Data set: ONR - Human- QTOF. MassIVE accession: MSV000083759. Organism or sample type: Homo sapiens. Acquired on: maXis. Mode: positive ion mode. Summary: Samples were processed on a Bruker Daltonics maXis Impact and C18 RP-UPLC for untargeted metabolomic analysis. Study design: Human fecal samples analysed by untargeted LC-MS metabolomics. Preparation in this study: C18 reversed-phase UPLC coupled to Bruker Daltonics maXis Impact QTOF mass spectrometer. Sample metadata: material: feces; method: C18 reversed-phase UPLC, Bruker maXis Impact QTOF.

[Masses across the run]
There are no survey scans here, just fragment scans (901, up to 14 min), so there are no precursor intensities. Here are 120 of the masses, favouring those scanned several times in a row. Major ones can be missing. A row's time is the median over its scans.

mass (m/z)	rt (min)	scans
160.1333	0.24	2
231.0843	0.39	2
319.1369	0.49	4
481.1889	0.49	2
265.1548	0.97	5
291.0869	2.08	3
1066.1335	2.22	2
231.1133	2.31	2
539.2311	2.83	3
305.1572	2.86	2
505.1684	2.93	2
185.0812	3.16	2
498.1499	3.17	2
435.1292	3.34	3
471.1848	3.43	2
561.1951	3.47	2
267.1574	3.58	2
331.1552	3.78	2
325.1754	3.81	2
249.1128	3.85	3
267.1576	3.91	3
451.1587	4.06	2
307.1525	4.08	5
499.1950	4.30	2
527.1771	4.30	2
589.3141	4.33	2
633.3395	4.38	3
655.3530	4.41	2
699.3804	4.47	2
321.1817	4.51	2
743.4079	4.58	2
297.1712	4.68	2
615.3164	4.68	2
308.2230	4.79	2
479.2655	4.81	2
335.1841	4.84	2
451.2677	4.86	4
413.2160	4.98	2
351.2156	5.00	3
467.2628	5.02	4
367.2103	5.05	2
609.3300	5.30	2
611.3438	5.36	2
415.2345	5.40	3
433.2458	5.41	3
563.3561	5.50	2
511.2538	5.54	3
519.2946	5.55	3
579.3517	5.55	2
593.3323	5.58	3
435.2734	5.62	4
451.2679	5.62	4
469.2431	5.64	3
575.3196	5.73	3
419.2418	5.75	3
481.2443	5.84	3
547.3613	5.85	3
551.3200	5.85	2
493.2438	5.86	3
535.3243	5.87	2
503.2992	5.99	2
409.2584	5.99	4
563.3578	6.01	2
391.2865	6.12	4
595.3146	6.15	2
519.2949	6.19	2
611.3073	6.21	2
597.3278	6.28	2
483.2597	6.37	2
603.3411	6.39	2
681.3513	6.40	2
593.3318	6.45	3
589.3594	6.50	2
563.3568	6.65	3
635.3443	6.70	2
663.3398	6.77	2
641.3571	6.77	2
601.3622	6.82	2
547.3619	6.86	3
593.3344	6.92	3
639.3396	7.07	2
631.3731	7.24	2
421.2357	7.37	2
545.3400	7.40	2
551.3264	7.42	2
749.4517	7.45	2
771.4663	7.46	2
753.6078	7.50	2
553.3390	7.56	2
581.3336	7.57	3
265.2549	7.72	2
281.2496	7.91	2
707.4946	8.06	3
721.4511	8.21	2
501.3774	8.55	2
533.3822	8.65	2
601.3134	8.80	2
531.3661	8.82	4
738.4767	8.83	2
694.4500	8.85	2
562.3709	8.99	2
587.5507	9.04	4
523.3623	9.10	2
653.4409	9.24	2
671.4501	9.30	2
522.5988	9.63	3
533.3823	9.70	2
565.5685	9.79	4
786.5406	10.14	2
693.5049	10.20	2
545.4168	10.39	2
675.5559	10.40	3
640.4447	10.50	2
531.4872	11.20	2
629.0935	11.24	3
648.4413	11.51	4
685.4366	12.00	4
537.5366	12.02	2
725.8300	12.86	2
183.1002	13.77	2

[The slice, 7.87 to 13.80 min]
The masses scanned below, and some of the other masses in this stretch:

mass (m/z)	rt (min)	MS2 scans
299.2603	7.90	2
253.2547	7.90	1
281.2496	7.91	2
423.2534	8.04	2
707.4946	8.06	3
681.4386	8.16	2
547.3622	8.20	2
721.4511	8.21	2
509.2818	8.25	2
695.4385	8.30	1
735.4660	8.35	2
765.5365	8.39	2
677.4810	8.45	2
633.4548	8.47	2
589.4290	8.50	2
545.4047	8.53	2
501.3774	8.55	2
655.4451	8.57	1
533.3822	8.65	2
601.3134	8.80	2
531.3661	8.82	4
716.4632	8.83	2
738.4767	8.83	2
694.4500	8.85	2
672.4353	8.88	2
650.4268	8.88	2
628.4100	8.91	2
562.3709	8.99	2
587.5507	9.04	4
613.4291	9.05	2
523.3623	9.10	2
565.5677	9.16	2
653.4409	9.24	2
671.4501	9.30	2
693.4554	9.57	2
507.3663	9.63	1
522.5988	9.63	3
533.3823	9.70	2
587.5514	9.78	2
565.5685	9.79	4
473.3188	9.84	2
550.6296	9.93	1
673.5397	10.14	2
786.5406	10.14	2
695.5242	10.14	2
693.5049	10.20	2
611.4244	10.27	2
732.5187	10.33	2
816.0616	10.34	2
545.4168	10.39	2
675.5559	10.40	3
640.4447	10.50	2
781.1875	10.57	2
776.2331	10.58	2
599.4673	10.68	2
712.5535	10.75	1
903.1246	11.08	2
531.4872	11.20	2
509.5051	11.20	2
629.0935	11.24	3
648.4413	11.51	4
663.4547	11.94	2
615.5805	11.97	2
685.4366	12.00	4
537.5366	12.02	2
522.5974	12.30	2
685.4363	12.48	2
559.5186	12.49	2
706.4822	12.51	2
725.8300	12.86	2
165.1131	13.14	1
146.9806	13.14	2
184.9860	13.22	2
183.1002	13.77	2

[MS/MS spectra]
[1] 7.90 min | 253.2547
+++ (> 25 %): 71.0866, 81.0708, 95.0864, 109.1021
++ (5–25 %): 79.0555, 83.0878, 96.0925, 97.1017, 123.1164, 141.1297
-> Composition C17H33O+; not identified further. A better scan would help confirm this. Estimated probability 0.94.
Assigned peaks: 71.0866 = C5H11+ | 79.0555 = C6H7+ | 81.0708 = C6H9+ | 83.0878 = C6H11+ | 95.0864 = C7H11+ | 97.1017 = C7H13+ | 109.1021 = C8H13+ | 123.1164 = C9H15+ | 141.1297 = C9H17O+

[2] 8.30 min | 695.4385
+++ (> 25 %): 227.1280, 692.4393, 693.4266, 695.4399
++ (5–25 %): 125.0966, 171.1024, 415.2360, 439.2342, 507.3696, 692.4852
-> No confident formula. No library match.

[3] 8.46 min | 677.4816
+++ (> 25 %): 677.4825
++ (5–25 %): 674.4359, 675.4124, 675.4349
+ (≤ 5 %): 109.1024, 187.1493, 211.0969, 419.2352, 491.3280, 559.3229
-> Low-mass fragments fit 109.1024 C8H13+. No confident formula. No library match.

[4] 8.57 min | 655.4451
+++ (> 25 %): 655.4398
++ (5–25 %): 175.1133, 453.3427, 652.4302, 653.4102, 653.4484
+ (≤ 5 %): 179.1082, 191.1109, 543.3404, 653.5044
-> No confident formula. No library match.

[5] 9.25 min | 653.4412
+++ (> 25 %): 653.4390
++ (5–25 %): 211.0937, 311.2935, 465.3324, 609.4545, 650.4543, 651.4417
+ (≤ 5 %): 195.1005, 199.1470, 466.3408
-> Neutral losses: CO2 to 609.4545. No confident formula. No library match.

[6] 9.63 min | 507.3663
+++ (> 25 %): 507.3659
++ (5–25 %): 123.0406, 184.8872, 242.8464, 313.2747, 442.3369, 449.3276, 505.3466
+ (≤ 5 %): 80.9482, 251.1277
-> Best ion formula, uncertain: C28H52NaO6+. This ion alone may not settle the call.

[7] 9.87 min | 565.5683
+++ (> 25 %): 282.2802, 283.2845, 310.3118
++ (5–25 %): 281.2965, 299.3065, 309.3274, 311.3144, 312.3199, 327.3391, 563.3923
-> [M+H]+ of C36H72N2O2; probably N-[2-(hexadecanoylamino)ethyl]octadecanamide, CCCCCCCCCCCCCCCCCC(=O)NCCNC(=O)CCCCCCCCCCCCCCC or a near isomer. Estimated probability 0.73. Likely class: Fatty Acyls.
Assigned peaks: 281.2965 = C18H37N2+ | 282.2802 = C18H36NO+ | 299.3065 = C18H39N2O+ | 309.3274 = C20H41N2+ | 310.3118 = C20H40NO+ | 327.3391 = C20H43N2O+

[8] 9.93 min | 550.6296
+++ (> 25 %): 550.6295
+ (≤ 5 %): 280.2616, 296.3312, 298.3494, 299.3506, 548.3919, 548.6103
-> Formula candidates: C38H80N+ 0.36. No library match.

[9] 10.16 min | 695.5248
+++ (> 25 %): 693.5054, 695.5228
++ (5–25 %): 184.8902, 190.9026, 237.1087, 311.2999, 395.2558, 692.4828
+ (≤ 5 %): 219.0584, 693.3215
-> Composition C42H72NaO6+; not identified further. This ion alone may not settle the call.

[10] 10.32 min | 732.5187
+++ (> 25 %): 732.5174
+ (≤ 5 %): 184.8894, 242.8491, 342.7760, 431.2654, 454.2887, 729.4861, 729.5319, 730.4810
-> Composition C44H71NNaO6+; not identified further. This ion alone may not settle the call.

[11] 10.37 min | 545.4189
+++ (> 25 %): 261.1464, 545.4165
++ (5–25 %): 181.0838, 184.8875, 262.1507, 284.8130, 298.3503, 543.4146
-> Ion C32H58NaO5+, likely [M+Na]+ of C32H58O5; structure open. Estimated probability 0.85.
Assigned peaks: 181.0838 = C8H14NaO3+ | 261.1464 = C14H22NaO3+
Chance of each structure for C32H58O5 [M+Na]+: CCCCCCCCCCCCCCCCCC(=O)OC1CCC(C)C23OC(C)C(CC(O)C12C)C3O (in silico), p=4% | CCCCCCCCCCCCCCCCCC(=O)OC1CCC(O)C2CC(=O)OC(C)CCCCC12 (in silico), p=3% | CCCCCCCCCCCCCCCCCOC1OC2OC3(C)CCC4C(C)CCC(C1C)C24OO3 (in silico), p=3% | not listed, p=90%

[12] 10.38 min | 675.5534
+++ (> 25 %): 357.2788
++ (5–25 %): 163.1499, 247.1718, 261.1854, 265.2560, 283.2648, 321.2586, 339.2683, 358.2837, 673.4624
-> Best ion formula, uncertain: C42H75O6+. A better scan would help confirm this. Estimated probability 0.83.
Assigned peaks: 163.1499 = C12H19+ | 247.1718 = C16H23O2+ | 261.1854 = C17H25O2+ | 265.2560 = C18H33O+ | 283.2648 = C18H35O2+ | 321.2586 = C24H33+ | 339.2683 = C24H35O+ | 357.2788 = C24H37O2+

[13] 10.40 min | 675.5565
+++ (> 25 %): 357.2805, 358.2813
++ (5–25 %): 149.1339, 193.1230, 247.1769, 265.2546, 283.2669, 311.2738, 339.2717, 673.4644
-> Ion C42H75O6+, likely [M+H]+ of C42H74O6; structure open. Estimated probability 0.85. Likely class: Steroids and steroid derivatives.
Assigned peaks: 149.1339 = C11H17+ | 193.1230 = C12H17O2+ | 265.2546 = C18H33O+ | 283.2669 = C18H35O2+ | 311.2738 = C23H35+ | 339.2717 = C24H35O+ | 357.2805 = C24H37O2+
Chance of each structure for C42H74O6 [M+H]+: CCCCCCC(O)CCCCCCCCCCC(=O)OC1CCC2(C)C(CCC3C2CC(O)C2(C)C(C(C)CCC(=O)O)CCC32)C1 (in silico), p=8% | CCCCCCC(O)CCCCCCCCCCC(=O)OC1CCC2(C)C(C1)CC(O)C1C2CCC2(C)C(C(C)CCC(=O)O)CCC12 (in silico), p=6% | not listed, p=86%

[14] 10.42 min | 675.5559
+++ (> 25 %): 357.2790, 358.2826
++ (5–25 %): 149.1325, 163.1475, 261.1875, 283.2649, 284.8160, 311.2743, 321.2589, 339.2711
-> Ion C42H75O6+, likely [M+H]+ of C42H74O6; structure open. Estimated probability 0.85. Likely class: Steroids and steroid derivatives.
Assigned peaks: 149.1325 = C11H17+ | 163.1475 = C12H19+ | 261.1875 = C17H25O2+ | 283.2649 = C18H35O2+ | 311.2743 = C23H35+ | 321.2589 = C24H33+ | 339.2711 = C24H35O+ | 357.2790 = C24H37O2+
Chance of each structure for C42H74O6 [M+H]+: CCCCCCC(O)CCCCCCCCCCC(=O)OC1CCC2(C)C(CCC3C2CC(O)C2(C)C(C(C)CCC(=O)O)CCC32)C1 (in silico), p=8% | CCCCCCC(O)CCCCCCCCCCC(=O)OC1CCC2(C)C(C1)CC(O)C1C2CCC2(C)C(C(C)CCC(=O)O)CCC12 (in silico), p=6% | not listed, p=86%

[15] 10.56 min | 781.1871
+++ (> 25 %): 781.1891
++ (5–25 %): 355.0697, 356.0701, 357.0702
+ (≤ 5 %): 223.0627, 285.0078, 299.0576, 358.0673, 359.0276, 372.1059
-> Likely siloxane background ion. A better scan would help confirm this. Estimated probability 0.91.

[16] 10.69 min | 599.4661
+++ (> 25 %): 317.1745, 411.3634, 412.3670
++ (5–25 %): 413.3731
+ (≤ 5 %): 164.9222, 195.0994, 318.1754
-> Formula candidates: C33H63N2O7+ 0.10. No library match.

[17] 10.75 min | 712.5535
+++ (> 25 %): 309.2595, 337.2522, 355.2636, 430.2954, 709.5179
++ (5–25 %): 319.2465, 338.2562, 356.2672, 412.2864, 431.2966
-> Ion C44H74NO6+, likely [M+H]+ of C44H73NO6; structure open. Estimated probability 0.88.
Assigned peaks: 309.2595 = C23H33+ | 337.2522 = C24H33O+ | 355.2636 = C24H35O2+ | 412.2864 = C26H38NO3+ | 430.2954 = C26H40NO4+
Chance of each structure for C44H73NO6 [M+H]+: CCCCCCCCC=CCCCCCCCC(=O)OC1CCC2(C)C(CCC3C2CC(=O)C2(C)C(C(C)CCC(=O)NCC(=O)O)CCC32)C1 (in silico), p=16% | not listed, p=84%

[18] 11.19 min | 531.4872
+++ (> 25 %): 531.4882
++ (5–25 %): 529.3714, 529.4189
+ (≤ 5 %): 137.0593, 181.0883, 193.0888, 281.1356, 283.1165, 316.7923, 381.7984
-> Composition C32H64N2NaO2+; not identified further. This ion alone may not settle the call.

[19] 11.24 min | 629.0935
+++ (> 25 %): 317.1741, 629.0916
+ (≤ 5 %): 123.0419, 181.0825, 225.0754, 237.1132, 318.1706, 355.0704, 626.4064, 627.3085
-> Formula candidates: C24H25N2O16S+ 0.10. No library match.

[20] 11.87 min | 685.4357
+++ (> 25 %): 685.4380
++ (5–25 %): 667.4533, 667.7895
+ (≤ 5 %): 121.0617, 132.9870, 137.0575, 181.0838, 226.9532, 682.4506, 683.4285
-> Composition C42H63NaO4P+; not identified further. This ion alone may not settle the call.

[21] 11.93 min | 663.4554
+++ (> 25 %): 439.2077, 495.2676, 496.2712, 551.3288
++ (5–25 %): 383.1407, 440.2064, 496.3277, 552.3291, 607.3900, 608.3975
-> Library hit: Tris(2,4-di-tert-butylphenyl)phosphate; C42H63O4P; [M+H]+; CC(C)(C)c1ccc(OP(=O)(Oc2ccc(C(C)(C)C)cc2C(C)(C)C)Oc2ccc(C(C)(C)C)cc2C(C)(C)C)c(C(C)(C)C)c1. Belongs to Organic acids and derivatives > Organic phosphoric acids and derivatives.
Assigned peaks: 383.1407 = C22H24O4P+ | 439.2077 = C26H32O4P+ | 495.2676 = C30H40O4P+ | 551.3288 = C34H48O4P+ | 607.3900 = C38H56O4P+ (loss of C4H8)

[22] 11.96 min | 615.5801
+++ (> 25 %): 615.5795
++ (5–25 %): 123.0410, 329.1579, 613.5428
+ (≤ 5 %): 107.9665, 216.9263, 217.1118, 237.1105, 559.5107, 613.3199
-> Likely inorganic or metal-containing ion. A better scan would help confirm this. Estimated probability 0.73.

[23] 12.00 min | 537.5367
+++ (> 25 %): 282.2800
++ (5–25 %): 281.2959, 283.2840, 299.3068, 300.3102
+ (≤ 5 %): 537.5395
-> Tentatively N-[2-(hexadecanoylamino)ethyl]hexadecanamide, CCCCCCCCCCCCCCCC(=O)NCCNC(=O)CCCCCCCCCCCCCCC or a related isomer (C34H68N2O2, [M+H]+). Estimated probability 0.68. Likely class: Fatty Acyls.
Assigned peaks: 281.2959 = C18H37N2+ | 282.2800 = C18H36NO+ | 299.3068 = C18H39N2O+ | 537.5395 = C34H69N2O2+ precursor

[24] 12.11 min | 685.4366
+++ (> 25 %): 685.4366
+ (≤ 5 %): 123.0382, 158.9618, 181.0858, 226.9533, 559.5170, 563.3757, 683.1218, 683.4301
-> Comes out with scan 21, and together they fit one molecule, C42H63O4P, as [M+H]+ there and [M+Na]+ here. That would make the ion C42H63NaO4P+.

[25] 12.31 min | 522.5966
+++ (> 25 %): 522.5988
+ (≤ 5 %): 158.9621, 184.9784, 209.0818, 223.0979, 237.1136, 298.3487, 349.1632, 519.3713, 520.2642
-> Best ion formula, uncertain: C36H76N+. A better scan would help confirm this.

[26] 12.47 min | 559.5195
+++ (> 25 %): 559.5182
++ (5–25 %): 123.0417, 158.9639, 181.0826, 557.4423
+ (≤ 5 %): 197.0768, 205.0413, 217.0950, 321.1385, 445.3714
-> Likely inorganic or metal-containing ion. A better scan would help confirm this. Estimated probability 0.70.

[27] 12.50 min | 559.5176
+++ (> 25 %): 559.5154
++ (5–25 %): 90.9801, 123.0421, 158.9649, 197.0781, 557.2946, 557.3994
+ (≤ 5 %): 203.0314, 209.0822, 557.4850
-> Likely inorganic or metal-containing ion. A better scan would help confirm this. Estimated probability 0.68.

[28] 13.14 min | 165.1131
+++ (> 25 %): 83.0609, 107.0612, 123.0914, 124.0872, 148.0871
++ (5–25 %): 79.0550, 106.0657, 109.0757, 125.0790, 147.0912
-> Best ion formula, uncertain: C8H13N4+. Estimated probability 0.81.
Assigned peaks: 79.0550 = C6H7+ (loss of C2H6N4) | 83.0609 = C4H7N2+ (loss of C4H6N2) | 106.0657 = C7H8N+ (loss of CH5N3) | 107.0612 = C6H7N2+ (loss of C2H6N2) | 109.0757 = C6H9N2+ (loss of C2H4N2) | 123.0914 = C7H11N2+ (loss of CH2N2) | 124.0872 = C6H10N3+ (loss of C2H3N) | 148.0871 = C8H10N3+ (loss of NH3)

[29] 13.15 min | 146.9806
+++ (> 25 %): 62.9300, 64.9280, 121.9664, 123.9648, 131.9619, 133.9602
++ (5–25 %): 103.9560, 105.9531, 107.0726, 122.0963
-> Likely inorganic or metal-containing ion. Estimated probability 0.80.

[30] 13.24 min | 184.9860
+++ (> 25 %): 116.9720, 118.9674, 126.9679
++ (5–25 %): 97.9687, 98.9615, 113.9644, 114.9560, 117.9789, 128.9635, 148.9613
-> Likely inorganic or metal-containing ion. Estimated probability 0.80.

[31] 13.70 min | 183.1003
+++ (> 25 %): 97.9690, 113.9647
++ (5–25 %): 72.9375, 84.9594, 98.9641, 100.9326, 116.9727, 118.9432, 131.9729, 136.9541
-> Likely inorganic or metal-containing ion. Estimated probability 0.80.

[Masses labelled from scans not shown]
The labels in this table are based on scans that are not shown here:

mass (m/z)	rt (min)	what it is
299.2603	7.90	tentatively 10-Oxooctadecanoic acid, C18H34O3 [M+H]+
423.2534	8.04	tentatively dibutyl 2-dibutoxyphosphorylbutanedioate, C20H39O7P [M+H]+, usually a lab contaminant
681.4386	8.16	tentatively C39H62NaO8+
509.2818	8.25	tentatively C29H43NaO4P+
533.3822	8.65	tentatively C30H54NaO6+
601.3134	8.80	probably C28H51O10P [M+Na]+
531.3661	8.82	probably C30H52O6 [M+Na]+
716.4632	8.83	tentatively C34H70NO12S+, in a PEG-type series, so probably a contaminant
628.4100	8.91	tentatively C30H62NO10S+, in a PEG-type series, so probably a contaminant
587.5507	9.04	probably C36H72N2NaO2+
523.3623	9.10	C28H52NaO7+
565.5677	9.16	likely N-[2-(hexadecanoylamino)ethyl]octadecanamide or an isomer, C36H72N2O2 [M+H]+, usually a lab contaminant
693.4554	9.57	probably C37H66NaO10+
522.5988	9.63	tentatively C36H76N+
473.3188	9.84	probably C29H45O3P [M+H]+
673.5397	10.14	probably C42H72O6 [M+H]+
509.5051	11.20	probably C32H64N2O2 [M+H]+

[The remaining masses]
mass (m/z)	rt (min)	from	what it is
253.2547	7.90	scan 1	probably C17H33O+
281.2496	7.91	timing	probably [M+H-H2O]+ of the molecule that gives 299.2603 (tentatively 10-Oxooctadecanoic acid)
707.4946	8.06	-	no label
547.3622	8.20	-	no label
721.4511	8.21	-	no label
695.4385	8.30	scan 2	no label
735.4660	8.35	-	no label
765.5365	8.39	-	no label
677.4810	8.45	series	likely a PEG-type polymer or detergent, one of a series with steps of C2H4O
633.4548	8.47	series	likely a PEG-type polymer or detergent, one of a series with steps of C2H4O
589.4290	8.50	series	likely a PEG-type polymer or detergent, one of a series with steps of C2H4O
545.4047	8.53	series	likely a PEG-type polymer or detergent, one of a series with steps of C2H4O
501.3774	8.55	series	likely a PEG-type polymer or detergent, one of a series with steps of C2H4O
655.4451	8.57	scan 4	no label
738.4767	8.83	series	likely a PEG-type polymer or detergent, one of a series with steps of C2H4O
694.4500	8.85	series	likely a PEG-type polymer or detergent, one of a series with steps of C2H4O
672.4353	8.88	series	likely a PEG-type polymer or detergent, one of a series with steps of C2H4O
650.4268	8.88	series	likely a PEG-type polymer or detergent, one of a series with steps of C2H4O
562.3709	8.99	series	likely a PEG-type polymer or detergent, one of a series with steps of C2H4O
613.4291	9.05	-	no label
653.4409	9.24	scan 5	no label
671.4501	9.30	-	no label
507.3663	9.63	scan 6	tentatively C28H52NaO6+
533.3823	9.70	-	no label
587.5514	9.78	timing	probably [M+Na]+ of the molecule that gives 565.5685 (likely N-[2-(hexadecanoylamino)ethyl]octadecanamide or an isomer), usually a lab contaminant
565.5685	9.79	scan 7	likely N-[2-(hexadecanoylamino)ethyl]octadecanamide or an isomer, C36H72N2O2 [M+H]+, usually a lab contaminant
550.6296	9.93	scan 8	no label
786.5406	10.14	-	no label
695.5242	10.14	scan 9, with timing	probably [M+Na]+ of the molecule that gives 673.5397 (C42H72O6)
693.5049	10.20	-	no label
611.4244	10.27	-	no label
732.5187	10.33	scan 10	probably C44H71NNaO6+
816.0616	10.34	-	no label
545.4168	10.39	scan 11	probably C32H58O5 [M+Na]+
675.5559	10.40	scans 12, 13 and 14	probably C42H74O6 [M+H]+
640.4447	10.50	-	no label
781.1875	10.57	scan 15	probably a siloxane background ion
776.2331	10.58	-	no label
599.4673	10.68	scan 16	no label
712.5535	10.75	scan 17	probably C44H73NO6 [M+H]+
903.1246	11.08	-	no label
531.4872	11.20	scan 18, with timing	probably [M+Na]+ of the molecule that gives 509.5051 (C32H64N2O2)
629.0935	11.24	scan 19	no label
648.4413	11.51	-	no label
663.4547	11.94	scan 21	putatively Tris(2,4-di-tert-butylphenyl)phosphate, C42H63O4P [M+H]+, usually a lab contaminant
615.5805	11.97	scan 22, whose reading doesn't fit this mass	no label
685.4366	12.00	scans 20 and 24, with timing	probably [M+Na]+ of the molecule that gives 663.4547 (putatively Tris(2,4-di-tert-butylphenyl)phosphate), usually a lab contaminant
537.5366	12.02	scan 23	tentatively N-[2-(hexadecanoylamino)ethyl]hexadecanamide or an isomer, C34H68N2O2 [M+H]+, usually a lab contaminant
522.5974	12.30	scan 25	tentatively C36H76N+
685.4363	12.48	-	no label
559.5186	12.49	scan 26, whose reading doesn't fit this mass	no label
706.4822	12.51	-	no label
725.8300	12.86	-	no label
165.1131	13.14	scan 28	tentatively C8H13N4+
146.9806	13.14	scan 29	probably an inorganic or metal-containing ion
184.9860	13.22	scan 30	probably an inorganic or metal-containing ion
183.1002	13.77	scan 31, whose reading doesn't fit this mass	no label

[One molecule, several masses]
- At 7.90 min, 2 masses probably come from one molecule, tentatively 10-Oxooctadecanoic acid (C18H34O3): 299.2603 [M+H]+ and 281.2496 [M+H-H2O]+.
- At 9.79 min, 2 masses probably come from one molecule, likely N-[2-(hexadecanoylamino)ethyl]octadecanamide or an isomer (C36H72N2O2), usually a lab contaminant: 565.5685 [M+H]+ and 587.5514 [M+Na]+.
- At 10.14 min, 2 masses probably come from one molecule, C42H72O6: 673.5397 [M+H]+ and 695.5242 [M+Na]+.
- At 11.20 min, 2 masses probably come from one molecule, C32H64N2O2: 509.5051 [M+H]+ and 531.4872 [M+Na]+.
- At 11.94 min, 2 masses probably come from one molecule, putatively Tris(2,4-di-tert-butylphenyl)phosphate (C42H63O4P), usually a lab contaminant: 663.4547 [M+H]+ and 685.4366 [M+Na]+.